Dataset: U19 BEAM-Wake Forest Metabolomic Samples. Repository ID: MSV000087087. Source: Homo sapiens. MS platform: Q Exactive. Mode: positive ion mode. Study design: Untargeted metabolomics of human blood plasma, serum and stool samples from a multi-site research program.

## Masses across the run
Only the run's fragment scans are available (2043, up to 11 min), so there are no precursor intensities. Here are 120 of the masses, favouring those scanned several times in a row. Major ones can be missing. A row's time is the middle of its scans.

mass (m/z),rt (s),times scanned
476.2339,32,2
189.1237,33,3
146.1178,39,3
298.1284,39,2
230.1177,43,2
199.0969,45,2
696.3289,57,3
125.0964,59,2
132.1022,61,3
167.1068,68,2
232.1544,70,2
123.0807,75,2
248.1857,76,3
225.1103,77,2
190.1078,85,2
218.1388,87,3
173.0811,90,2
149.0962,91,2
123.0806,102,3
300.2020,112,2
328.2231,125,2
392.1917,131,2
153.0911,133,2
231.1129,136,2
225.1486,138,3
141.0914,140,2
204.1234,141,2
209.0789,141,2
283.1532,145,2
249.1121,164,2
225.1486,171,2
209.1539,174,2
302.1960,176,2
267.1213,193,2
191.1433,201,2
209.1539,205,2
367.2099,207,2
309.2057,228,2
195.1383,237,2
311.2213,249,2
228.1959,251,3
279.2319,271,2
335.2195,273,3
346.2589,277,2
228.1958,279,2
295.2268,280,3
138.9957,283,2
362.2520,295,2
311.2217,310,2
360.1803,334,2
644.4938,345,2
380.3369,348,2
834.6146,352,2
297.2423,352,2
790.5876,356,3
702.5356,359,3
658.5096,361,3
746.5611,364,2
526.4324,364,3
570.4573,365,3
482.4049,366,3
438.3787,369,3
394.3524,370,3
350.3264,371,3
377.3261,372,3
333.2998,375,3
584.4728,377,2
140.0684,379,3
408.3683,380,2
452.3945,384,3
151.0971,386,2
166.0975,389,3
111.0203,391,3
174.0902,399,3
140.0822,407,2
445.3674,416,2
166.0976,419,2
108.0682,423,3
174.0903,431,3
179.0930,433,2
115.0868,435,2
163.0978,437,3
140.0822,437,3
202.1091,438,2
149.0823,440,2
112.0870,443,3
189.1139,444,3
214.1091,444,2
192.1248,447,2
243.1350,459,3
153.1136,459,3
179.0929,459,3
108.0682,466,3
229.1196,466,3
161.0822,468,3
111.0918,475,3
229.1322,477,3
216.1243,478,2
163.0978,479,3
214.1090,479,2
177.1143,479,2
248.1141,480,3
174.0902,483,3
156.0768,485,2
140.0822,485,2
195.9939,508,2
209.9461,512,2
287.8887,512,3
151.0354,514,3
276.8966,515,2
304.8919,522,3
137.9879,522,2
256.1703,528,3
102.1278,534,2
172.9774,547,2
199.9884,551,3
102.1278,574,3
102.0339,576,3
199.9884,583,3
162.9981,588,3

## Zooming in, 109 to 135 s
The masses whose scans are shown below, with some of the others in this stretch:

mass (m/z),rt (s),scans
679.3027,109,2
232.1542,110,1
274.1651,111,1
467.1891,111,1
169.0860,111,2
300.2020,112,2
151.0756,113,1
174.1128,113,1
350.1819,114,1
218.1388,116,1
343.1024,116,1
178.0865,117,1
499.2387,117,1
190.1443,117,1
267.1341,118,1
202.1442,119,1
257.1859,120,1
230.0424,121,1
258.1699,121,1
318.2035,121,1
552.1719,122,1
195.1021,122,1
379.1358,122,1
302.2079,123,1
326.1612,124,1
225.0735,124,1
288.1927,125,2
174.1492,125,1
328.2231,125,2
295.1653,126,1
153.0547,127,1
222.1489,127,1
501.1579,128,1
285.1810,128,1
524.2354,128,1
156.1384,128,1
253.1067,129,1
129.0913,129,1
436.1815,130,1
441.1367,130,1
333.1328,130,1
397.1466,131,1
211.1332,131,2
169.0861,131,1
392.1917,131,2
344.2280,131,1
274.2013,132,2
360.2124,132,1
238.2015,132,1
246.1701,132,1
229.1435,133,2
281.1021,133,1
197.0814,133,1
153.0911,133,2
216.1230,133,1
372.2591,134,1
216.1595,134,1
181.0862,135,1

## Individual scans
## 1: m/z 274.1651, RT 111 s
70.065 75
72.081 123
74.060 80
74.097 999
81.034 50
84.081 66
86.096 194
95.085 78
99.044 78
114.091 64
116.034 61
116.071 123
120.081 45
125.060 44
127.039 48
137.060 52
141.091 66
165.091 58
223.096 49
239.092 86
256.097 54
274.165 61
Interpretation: Ion formula probably C13H24NO5+. (p = 0.60).
Assigned peaks: 274.165 = C13H24NO5+ precursor | 165.091 = C10H13O2+ | 141.091 = C8H13O2+ | 137.060 = C8H9O2+ | 127.039 = C6H7O3+ | 125.060 = C7H9O2+ | 120.081 = C8H10N+ | 116.071 = C5H10NO2+ | 116.034 = C4H6NO3+ | 114.091 = C6H12NO+ | 99.044 = C5H7O2+ | 95.085 = C7H11+ | 86.096 = C5H12N+ | 84.081 = C5H10N+ | 81.034 = C5H5O+ | 74.097 = C4H12N+ | 74.060 = C3H8NO+ | 72.081 = C4H10N+ | 70.065 = C4H8N+

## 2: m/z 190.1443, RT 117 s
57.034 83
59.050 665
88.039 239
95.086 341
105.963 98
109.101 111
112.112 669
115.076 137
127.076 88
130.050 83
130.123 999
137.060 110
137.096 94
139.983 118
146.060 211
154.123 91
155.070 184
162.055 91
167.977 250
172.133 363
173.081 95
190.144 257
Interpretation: Ion C9H20NO3+, likely [M+H]+ of C9H19NO3; structure open. (p = 0.94).
Possible structures for C9H19NO3 [M+H]+ (probability): CCCCCC(O)C(N)CC(=O)O (in silico), p=0.13 | CCCCC(O)CC(N)CC(=O)O (in silico), p=0.04 | none of these, p=0.83
Assigned peaks: 190.144 = C9H20NO3+ precursor | 172.133 = C9H18NO2+ (loss of H2O) | 154.123 = C9H16NO+ (loss of 2 H2O) | 137.096 = C9H13O+ (loss of 2 H2O + NH3) | 130.123 = C7H16NO+ (loss of C2H4O2) | 127.076 = C7H11O2+ | 115.076 = C6H11O2+ (loss of C3H9NO) | 112.112 = C7H14N+ (loss of C2H6O3) | 109.101 = C8H13+ | 95.086 = C7H11+ | 88.039 = C3H6NO2+ | 59.050 = C3H7O+ | 57.034 = C3H5O+

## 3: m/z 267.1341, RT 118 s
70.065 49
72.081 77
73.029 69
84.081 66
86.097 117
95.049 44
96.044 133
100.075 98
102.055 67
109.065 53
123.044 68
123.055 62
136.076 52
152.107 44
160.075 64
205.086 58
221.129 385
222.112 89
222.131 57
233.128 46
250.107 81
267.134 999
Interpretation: Ion C13H19N2O4+, likely [M+H]+ of C13H18N2O4; structure open. (p = 0.84).
Possible structures for C13H18N2O4 [M+H]+ (probability): COc1cc(OC)nc(C2CCCCC2C(=O)O)n1, p=0.19 | none of these, p=0.81
Assigned peaks: 267.134 = C13H19N2O4+ precursor | 250.107 = C13H16NO4+ (loss of NH3) | 222.112 = C12H16NO3+ (loss of CH3NO) | 221.129 = C12H17N2O2+ (loss of CH2O2) | 205.086 = C12H13O3+ (loss of CH6N2O) | 160.075 = C10H10NO+ | 152.107 = C9H14NO+ | 136.076 = C8H10NO+ | 123.055 = C6H7N2O+ | 123.044 = C7H7O2+ | 109.065 = C7H9O+ | 102.055 = C4H8NO2+ | 100.075 = C5H10NO+ | 96.044 = C5H6NO+ | 95.049 = C6H7O+ | 86.097 = C5H12N+ | 84.081 = C5H10N+ | 73.029 = C3H5O2+ | 72.081 = C4H10N+ | 70.065 = C4H8N+

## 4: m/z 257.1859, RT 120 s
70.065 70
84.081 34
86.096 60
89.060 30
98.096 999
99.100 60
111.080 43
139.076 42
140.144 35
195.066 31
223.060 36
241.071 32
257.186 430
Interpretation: Ion C13H25N2O3+, likely [M+H]+ of C13H24N2O3; structure open. (p = 0.92).
Assigned peaks: 257.186 = C13H25N2O3+ precursor | 139.076 = C8H11O2+ | 111.080 = C7H11O+ | 98.096 = C6H12N+ | 86.096 = C5H12N+ | 70.065 = C4H8N+

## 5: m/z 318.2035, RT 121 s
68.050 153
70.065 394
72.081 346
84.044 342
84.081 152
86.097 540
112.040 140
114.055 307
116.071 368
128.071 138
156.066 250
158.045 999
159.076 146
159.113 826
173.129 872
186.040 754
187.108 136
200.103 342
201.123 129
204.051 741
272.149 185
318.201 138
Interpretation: Ion C14H28N3O5+, likely [M+H]+ of C14H27N3O5; structure open. (p = 0.91).
Assigned peaks: 318.201 = C14H28N3O5+ precursor | 272.149 = C13H22NO5+ (loss of CH6N2) | 201.123 = C9H17N2O3+ | 200.103 = C8H14N3O3+ | 187.108 = C8H15N2O3+ | 173.129 = C8H17N2O2+ | 159.113 = C7H15N2O2+ | 159.076 = C6H11N2O3+ | 158.045 = C6H8NO4+ | 156.066 = C7H10NO3+ | 128.071 = C6H10NO2+ | 116.071 = C5H10NO2+ | 114.055 = C5H8NO2+ | 112.040 = C5H6NO2+ | 86.097 = C5H12N+ | 84.081 = C5H10N+ | 84.044 = C4H6NO+ | 72.081 = C4H10N+ | 70.065 = C4H8N+ | 68.050 = C4H6N+

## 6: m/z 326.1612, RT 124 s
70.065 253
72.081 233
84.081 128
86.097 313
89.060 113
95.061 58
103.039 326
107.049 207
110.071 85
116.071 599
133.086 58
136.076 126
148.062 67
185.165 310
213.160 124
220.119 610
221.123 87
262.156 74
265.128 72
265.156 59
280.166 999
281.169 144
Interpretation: Small ions: 148.062 C6H6N5+, 136.076 C8H10NO+, 133.086 C6H13O3+, 116.071 C5H10NO2+, 110.071 C5H8N3+, 107.049 C7H7O+, 103.039 C4H7O3+, 95.061 C5H7N2+, 89.060 C4H9O2+, 86.097 C5H12N+, 84.081 C5H10N+, 72.081 C4H10N+, 70.065 C4H8N+. Formula: undetermined. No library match.

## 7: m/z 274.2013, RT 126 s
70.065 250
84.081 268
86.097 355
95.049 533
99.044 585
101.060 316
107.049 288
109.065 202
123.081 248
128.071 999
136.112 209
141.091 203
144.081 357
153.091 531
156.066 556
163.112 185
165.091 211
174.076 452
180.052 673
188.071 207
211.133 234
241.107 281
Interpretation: Ion formula probably C14H28NO4+. This scan alone may not settle the call. (p = 0.80).
Assigned peaks: 211.133 = C12H19O3+ | 174.076 = C7H12NO4+ | 163.112 = C11H15O+ | 144.081 = C10H10N+ | 141.091 = C8H13O2+ | 136.112 = C9H14N+ | 128.071 = C6H10NO2+ | 123.081 = C8H11O+ | 109.065 = C7H9O+ | 107.049 = C7H7O+ | 101.060 = C5H9O2+ | 99.044 = C5H7O2+ | 95.049 = C6H7O+ | 86.097 = C5H12N+ | 84.081 = C5H10N+ | 70.065 = C4H8N+

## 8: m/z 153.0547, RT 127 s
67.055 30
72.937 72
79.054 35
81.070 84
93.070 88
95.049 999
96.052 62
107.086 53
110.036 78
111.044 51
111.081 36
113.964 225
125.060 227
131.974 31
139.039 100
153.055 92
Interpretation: Ion formula C8H9O3+; adduct and structure open. (p = 1.00).
Assigned peaks: 153.055 = C8H9O3+ precursor | 139.039 = C7H7O3+ (loss of CH2) | 125.060 = C7H9O2+ (loss of CO) | 111.044 = C6H7O2+ (loss of C2H2O) | 95.049 = C6H7O+ (loss of C2H2O2) | 81.070 = C6H9+ (loss of C2O3)

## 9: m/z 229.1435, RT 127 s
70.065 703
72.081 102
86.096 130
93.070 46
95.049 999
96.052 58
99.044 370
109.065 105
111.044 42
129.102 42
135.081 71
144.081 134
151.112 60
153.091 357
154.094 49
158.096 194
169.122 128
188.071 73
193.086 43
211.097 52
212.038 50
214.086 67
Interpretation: Neutral losses: C2H4O2 to 169.122. Small ions: 169.122 C10H17O2+, 158.096 C11H12N+, 153.091 C9H13O2+, 151.112 C10H15O+, 144.081 C10H10N+, 109.065 C7H9O+, 99.044 C5H7O2+, 95.049 C6H7O+, 86.096 C5H12N+, 72.081 C4H10N+, 70.065 C4H8N+. Formula: undetermined. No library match.

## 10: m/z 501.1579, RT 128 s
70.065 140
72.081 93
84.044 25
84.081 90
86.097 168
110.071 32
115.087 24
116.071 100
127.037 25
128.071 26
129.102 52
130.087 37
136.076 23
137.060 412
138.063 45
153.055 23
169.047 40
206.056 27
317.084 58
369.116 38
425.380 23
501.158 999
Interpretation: Small ions: 153.055 C8H9O3+, 137.060 C8H9O2+, 136.076 C8H10NO+, 130.087 C6H12NO2+, 129.102 C6H13N2O+, 128.071 C6H10NO2+, 116.071 C5H10NO2+, 115.087 C5H11N2O+, 110.071 C5H8N3+, 86.097 C5H12N+, 84.081 C5H10N+, 84.044 C4H6NO+, 72.081 C4H10N+, 70.065 C4H8N+. Formula: undetermined. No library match.

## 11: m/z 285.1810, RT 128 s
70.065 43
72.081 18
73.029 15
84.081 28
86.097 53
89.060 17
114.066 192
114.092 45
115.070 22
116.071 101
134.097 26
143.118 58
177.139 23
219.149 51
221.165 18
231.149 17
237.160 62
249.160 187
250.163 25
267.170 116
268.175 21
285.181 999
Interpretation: Ion formula probably C14H25N2O4+. (p = 0.82).
Assigned peaks: 285.181 = C14H25N2O4+ precursor | 267.170 = C14H23N2O3+ (loss of H2O) | 249.160 = C14H21N2O2+ (loss of 2 H2O) | 237.160 = C13H21N2O2+ (loss of CH4O2) | 231.149 = C14H19N2O+ (loss of 3 H2O) | 221.165 = C13H21N2O+ (loss of CH2O2 + H2O) | 219.149 = C13H19N2O+ | 177.139 = C11H17N2+ | 143.118 = C7H15N2O+ | 134.097 = C9H12N+ | 116.071 = C5H10NO2+ | 114.092 = C6H12NO+ | 86.097 = C5H12N+ | 84.081 = C5H10N+ | 73.029 = C3H5O2+ | 72.081 = C4H10N+ | 70.065 = C4H8N+

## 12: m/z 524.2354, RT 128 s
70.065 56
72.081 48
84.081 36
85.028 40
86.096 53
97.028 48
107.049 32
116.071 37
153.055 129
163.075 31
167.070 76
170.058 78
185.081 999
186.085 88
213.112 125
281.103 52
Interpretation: Ion C22H38NO13+, likely [M+NH4]+ of C22H34O13; structure open. This scan alone may not settle the call. (p = 0.86).
Assigned peaks: 281.103 = C14H17O6+ | 213.112 = C11H17O4+ | 185.081 = C9H13O4+ | 167.070 = C9H11O3+ | 153.055 = C8H9O3+ | 97.028 = C5H5O2+ | 85.028 = C4H5O2+

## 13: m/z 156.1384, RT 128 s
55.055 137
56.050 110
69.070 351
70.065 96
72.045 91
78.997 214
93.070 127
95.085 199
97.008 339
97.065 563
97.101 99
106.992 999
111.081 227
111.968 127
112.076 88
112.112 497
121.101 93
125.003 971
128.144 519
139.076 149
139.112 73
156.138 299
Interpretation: Ion formula C9H18NO+; adduct and structure open.

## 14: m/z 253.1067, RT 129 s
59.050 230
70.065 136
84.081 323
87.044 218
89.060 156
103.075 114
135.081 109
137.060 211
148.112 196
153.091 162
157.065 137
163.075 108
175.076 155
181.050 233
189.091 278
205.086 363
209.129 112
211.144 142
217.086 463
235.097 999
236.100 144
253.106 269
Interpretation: Neutral losses: H2O to 235.097, 2 H2O to 217.086, CH2O2 + H2O to 189.091. Small ions: 153.091 C9H13O2+, 148.112 C10H14N+, 137.060 C8H9O2+, 135.081 C9H11O+, 103.075 C5H11O2+, 89.060 C4H9O2+, 87.044 C4H7O2+, 84.081 C5H10N+, 70.065 C4H8N+, 59.050 C3H7O+. Formula: undetermined. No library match.

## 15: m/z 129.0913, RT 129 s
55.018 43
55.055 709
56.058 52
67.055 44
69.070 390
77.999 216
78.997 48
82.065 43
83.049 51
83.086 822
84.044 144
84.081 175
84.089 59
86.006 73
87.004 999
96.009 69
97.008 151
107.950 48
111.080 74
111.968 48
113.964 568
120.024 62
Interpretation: Neutral losses: CH2O2 to 83.086, C2H4O2 to 69.070. Small ions: 111.080 C7H11O+, 84.081 C5H10N+, 84.044 C4H6NO+, 83.086 C6H11+, 83.049 C5H7O+, 69.070 C5H9+, 55.055 C4H7+. Formula: undetermined. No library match.

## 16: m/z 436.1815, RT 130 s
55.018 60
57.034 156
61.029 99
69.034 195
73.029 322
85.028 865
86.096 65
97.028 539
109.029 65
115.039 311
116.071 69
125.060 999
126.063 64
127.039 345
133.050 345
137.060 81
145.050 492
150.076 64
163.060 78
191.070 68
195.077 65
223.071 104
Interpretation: Ion formula C18H30NO11+; adduct and structure open. (p = 1.00).
Assigned peaks: 191.070 = C11H11O3+ | 163.060 = C6H11O5+ | 150.076 = C5H12NO4+ | 145.050 = C6H9O4+ | 137.060 = C8H9O2+ | 133.050 = C5H9O4+ | 127.039 = C6H7O3+ | 125.060 = C7H9O2+ | 115.039 = C5H7O3+ | 109.029 = C6H5O2+ | 97.028 = C5H5O2+ | 85.028 = C4H5O2+ | 73.029 = C3H5O2+ | 69.034 = C4H5O+ | 61.029 = C2H5O2+ | 57.034 = C3H5O+ | 55.018 = C3H3O+

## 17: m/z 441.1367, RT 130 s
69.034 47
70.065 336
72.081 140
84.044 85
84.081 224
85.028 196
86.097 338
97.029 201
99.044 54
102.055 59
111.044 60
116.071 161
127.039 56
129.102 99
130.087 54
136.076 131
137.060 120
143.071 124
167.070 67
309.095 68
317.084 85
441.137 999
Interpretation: Neutral losses: C5H8O4 to 309.095. Tentative formulas, best first: C16H21N6O9+, score 0.53. If right, neutral C16H20N6O9, [M+H]+. If C16H21N6O9+: assigned product ions: 317.084 C9H13N6O7+, 309.095 C11H13N6O5+, 167.070 C9H11O3+, 143.071 C7H11O3+, 137.060 C8H9O2+, 136.076 C8H10NO+, 130.087 C6H12NO2+, 129.102 C6H13N2O+, 127.039 C6H7O3+, 116.071 C5H10NO2+, 111.044 C6H7O2+, 102.055 C4H8NO2+, 99.044 C5H7O2+, 97.029 C5H5O2+, 86.097 C5H12N+, 85.028 C4H5O2+, 84.081 C5H10N+, 84.044 C4H6NO+, 72.081 C4H10N+, 70.065 C4H8N+, 69.034 C4H5O+. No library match.

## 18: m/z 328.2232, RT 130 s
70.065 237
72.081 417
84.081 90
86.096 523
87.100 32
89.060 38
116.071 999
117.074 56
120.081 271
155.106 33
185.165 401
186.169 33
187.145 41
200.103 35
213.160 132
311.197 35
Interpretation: Ion C16H30N3O4+, likely [M+H]+ of C16H29N3O4; structure open. (p = 0.96).
Possible structures for C16H29N3O4 [M+H]+ (probability): Ile-Val-Pro, CCC(C)C(N)C(=O)NC(C(=O)N1CCCC1C(=O)O)C(C)C, p=0.10 | Val-Ile-Pro, CCC(C)C(NC(=O)C(N)C(C)C)C(=O)N1CCCC1C(=O)O, p=0.08 | Leu-Val-Pro, CC(C)CC(N)C(=O)NC(C(=O)N1CCCC1C(=O)O)C(C)C, p=0.06 | Val-Leu-Pro, CC(C)CC(NC(=O)C(N)C(C)C)C(=O)N1CCCC1C(=O)O, p=0.04 | none of these, p=0.72
Assigned peaks: 213.160 = C11H21N2O2+ | 187.145 = C9H19N2O2+ | 185.165 = C10H21N2O+ | 120.081 = C8H10N+ | 116.071 = C5H10NO2+ | 86.096 = C5H12N+ | 84.081 = C5H10N+ | 72.081 = C4H10N+ | 70.065 = C4H8N+

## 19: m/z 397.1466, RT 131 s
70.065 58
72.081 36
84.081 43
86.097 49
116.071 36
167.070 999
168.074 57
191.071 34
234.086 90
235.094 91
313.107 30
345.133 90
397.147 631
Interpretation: Ion C17H26NaO9+, likely [M+Na]+ of C17H26O9; structure open. (p = 0.96).
Possible structures for C17H26O9 [M+Na]+ (probability): Dihydrosyringin, COc1cc(CCCO)cc(OC)c1OC1OC(CO)C(O)C(O)C1O, p=0.43 | none of these, p=0.57
Assigned peaks: 397.147 = C17H26NaO9+ precursor | 235.094 = C11H16NaO4+ | 167.070 = C9H11O3+

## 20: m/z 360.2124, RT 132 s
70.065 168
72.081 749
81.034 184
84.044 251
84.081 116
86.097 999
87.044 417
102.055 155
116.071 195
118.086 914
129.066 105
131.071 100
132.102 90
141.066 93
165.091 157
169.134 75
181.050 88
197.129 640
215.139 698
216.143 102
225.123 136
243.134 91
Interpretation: Tentatively Glu-Ile-Val, CCC(C)C(NC(=O)C(N)CCC(=O)O)C(=O)NC(C(=O)O)C(C)C or a related isomer (C16H29N3O6, [M+H]+). (p = 0.51).
Possible structures for C16H29N3O6 [M+H]+ (probability): Glu-Ile-Val, CCC(C)C(NC(=O)C(N)CCC(=O)O)C(=O)NC(C(=O)O)C(C)C, p=0.34 | Glu-Leu-Val, CC(C)CC(NC(=O)C(N)CCC(=O)O)C(=O)NC(C(=O)O)C(C)C, p=0.09 | none of these, p=0.57
Assigned peaks: 243.134 = C11H19N2O4+ | 225.123 = C11H17N2O3+ | 215.139 = C10H19N2O3+ | 197.129 = C10H17N2O2+ | 181.050 = C9H9O4+ | 169.134 = C9H17N2O+ | 165.091 = C10H13O2+ | 141.066 = C6H9N2O2+ | 132.102 = C6H14NO2+ | 131.071 = C6H11O3+ | 129.066 = C5H9N2O2+ | 118.086 = C5H12NO2+ | 116.071 = C5H10NO2+ | 102.055 = C4H8NO2+ | 87.044 = C4H7O2+ | 86.097 = C5H12N+ | 84.081 = C5H10N+ | 84.044 = C4H6NO+ | 81.034 = C5H5O+ | 72.081 = C4H10N+ | 70.065 = C4H8N+

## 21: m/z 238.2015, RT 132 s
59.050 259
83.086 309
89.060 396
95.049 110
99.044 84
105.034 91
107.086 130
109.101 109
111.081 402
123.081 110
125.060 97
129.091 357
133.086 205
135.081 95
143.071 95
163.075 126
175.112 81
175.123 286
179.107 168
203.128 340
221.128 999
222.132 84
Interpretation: Ion C11H28NO4+, likely [M+NH4]+ of C11H24O4; structure open. This scan alone may not settle the call. (p = 0.72).
Assigned peaks: 129.091 = C7H13O2+ | 123.081 = C8H11O+ | 111.081 = C7H11O+ | 109.101 = C8H13+ | 107.086 = C8H11+ | 99.044 = C5H7O2+ | 95.049 = C6H7O+ | 89.060 = C4H9O2+ | 83.086 = C6H11+ | 59.050 = C3H7O+

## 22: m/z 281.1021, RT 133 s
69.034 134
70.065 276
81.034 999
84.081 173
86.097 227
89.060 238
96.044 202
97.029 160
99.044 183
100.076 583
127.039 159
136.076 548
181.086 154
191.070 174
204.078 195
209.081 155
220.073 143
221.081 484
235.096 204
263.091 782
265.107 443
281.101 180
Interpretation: Neutral losses: H2O to 263.091, CH2O2 to 235.096, C2H4O2 to 221.081. Small ions: 136.076 C8H10NO+, 127.039 C6H7O3+, 100.076 C5H10NO+, 99.044 C5H7O2+, 97.029 C5H5O2+, 96.044 C5H6NO+, 89.060 C4H9O2+, 86.097 C5H12N+, 84.081 C5H10N+, 81.034 C5H5O+, 70.065 C4H8N+, 69.034 C4H5O+. Formula: undetermined. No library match.

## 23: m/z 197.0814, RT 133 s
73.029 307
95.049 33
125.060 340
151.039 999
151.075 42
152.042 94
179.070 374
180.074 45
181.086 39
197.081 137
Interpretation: Tentatively beta-Hydroxypropiovanillone, COc1cc(C(=O)CCO)ccc1O (C10H12O4, [M+H]+). (p = 0.57).
Possible structures for C10H12O4 [M+H]+ (probability): beta-Hydroxypropiovanillone, COc1cc(C(=O)CCO)ccc1O, p=0.57 | 3-hydroxy-1-(3-hydroxy-4-methoxyphenyl)propan-1-one, COc1ccc(C(=O)CCO)cc1O, p=0.03 | none of these, p=0.40
Assigned peaks: 197.081 = C10H13O4+ precursor | 179.070 = C10H11O3+ (loss of H2O) | 151.075 = C9H11O2+ (loss of CH2O2) | 151.039 = C8H7O3+ (loss of C2H6O) | 125.060 = C7H9O2+ (loss of C3H4O2) | 73.029 = C3H5O2+

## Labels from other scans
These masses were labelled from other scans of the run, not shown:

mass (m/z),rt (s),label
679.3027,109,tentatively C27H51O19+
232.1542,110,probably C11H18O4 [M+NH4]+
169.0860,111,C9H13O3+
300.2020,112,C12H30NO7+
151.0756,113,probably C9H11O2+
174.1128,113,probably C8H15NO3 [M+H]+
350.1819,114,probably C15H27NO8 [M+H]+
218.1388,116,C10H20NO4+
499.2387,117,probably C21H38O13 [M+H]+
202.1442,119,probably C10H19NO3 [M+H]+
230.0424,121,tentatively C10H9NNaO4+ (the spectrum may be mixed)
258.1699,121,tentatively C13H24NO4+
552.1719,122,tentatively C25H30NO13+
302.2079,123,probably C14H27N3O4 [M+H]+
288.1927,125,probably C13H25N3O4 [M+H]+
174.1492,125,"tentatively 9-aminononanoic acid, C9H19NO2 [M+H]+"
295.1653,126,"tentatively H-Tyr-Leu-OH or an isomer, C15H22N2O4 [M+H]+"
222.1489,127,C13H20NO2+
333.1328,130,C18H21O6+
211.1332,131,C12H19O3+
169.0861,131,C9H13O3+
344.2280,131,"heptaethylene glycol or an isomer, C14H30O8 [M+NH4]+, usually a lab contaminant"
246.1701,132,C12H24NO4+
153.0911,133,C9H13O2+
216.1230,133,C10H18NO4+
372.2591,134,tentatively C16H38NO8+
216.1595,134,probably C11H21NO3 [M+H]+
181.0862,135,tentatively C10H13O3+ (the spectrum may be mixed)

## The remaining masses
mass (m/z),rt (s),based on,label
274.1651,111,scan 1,tentatively C13H24NO5+
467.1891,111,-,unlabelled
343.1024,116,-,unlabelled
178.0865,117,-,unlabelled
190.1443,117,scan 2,probably C9H19NO3 [M+H]+
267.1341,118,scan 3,probably C13H18N2O4 [M+H]+
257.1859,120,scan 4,probably C13H24N2O3 [M+H]+
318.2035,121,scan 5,probably C14H27N3O5 [M+H]+
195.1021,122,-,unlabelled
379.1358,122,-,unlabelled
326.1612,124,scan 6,unlabelled
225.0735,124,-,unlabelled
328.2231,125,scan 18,probably C16H29N3O4 [M+H]+
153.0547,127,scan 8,C8H9O3+
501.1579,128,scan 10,unlabelled
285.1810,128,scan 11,tentatively C14H25N2O4+
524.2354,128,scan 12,probably C22H34O13 [M+NH4]+
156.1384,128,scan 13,probably C9H18NO+
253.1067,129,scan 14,unlabelled
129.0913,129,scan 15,unlabelled
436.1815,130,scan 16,C18H30NO11+
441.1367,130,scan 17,unlabelled
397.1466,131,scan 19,probably C17H26O9 [M+Na]+
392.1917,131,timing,probably [M+NH4]+ of the molecule that gives 397.1466 (C17H26O9)
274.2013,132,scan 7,tentatively C14H28NO4+
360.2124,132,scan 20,"tentatively Glu-Ile-Val or an isomer, C16H29N3O6 [M+H]+"
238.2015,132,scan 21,probably C11H24O4 [M+NH4]+
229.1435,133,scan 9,unlabelled
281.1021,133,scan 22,unlabelled
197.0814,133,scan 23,"tentatively beta-Hydroxypropiovanillone, C10H12O4 [M+H]+"

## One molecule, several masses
- At 131 s, 2 masses probably come from one molecule, C17H26O9: 397.1466 [M+Na]+ and 392.1917 [M+NH4]+.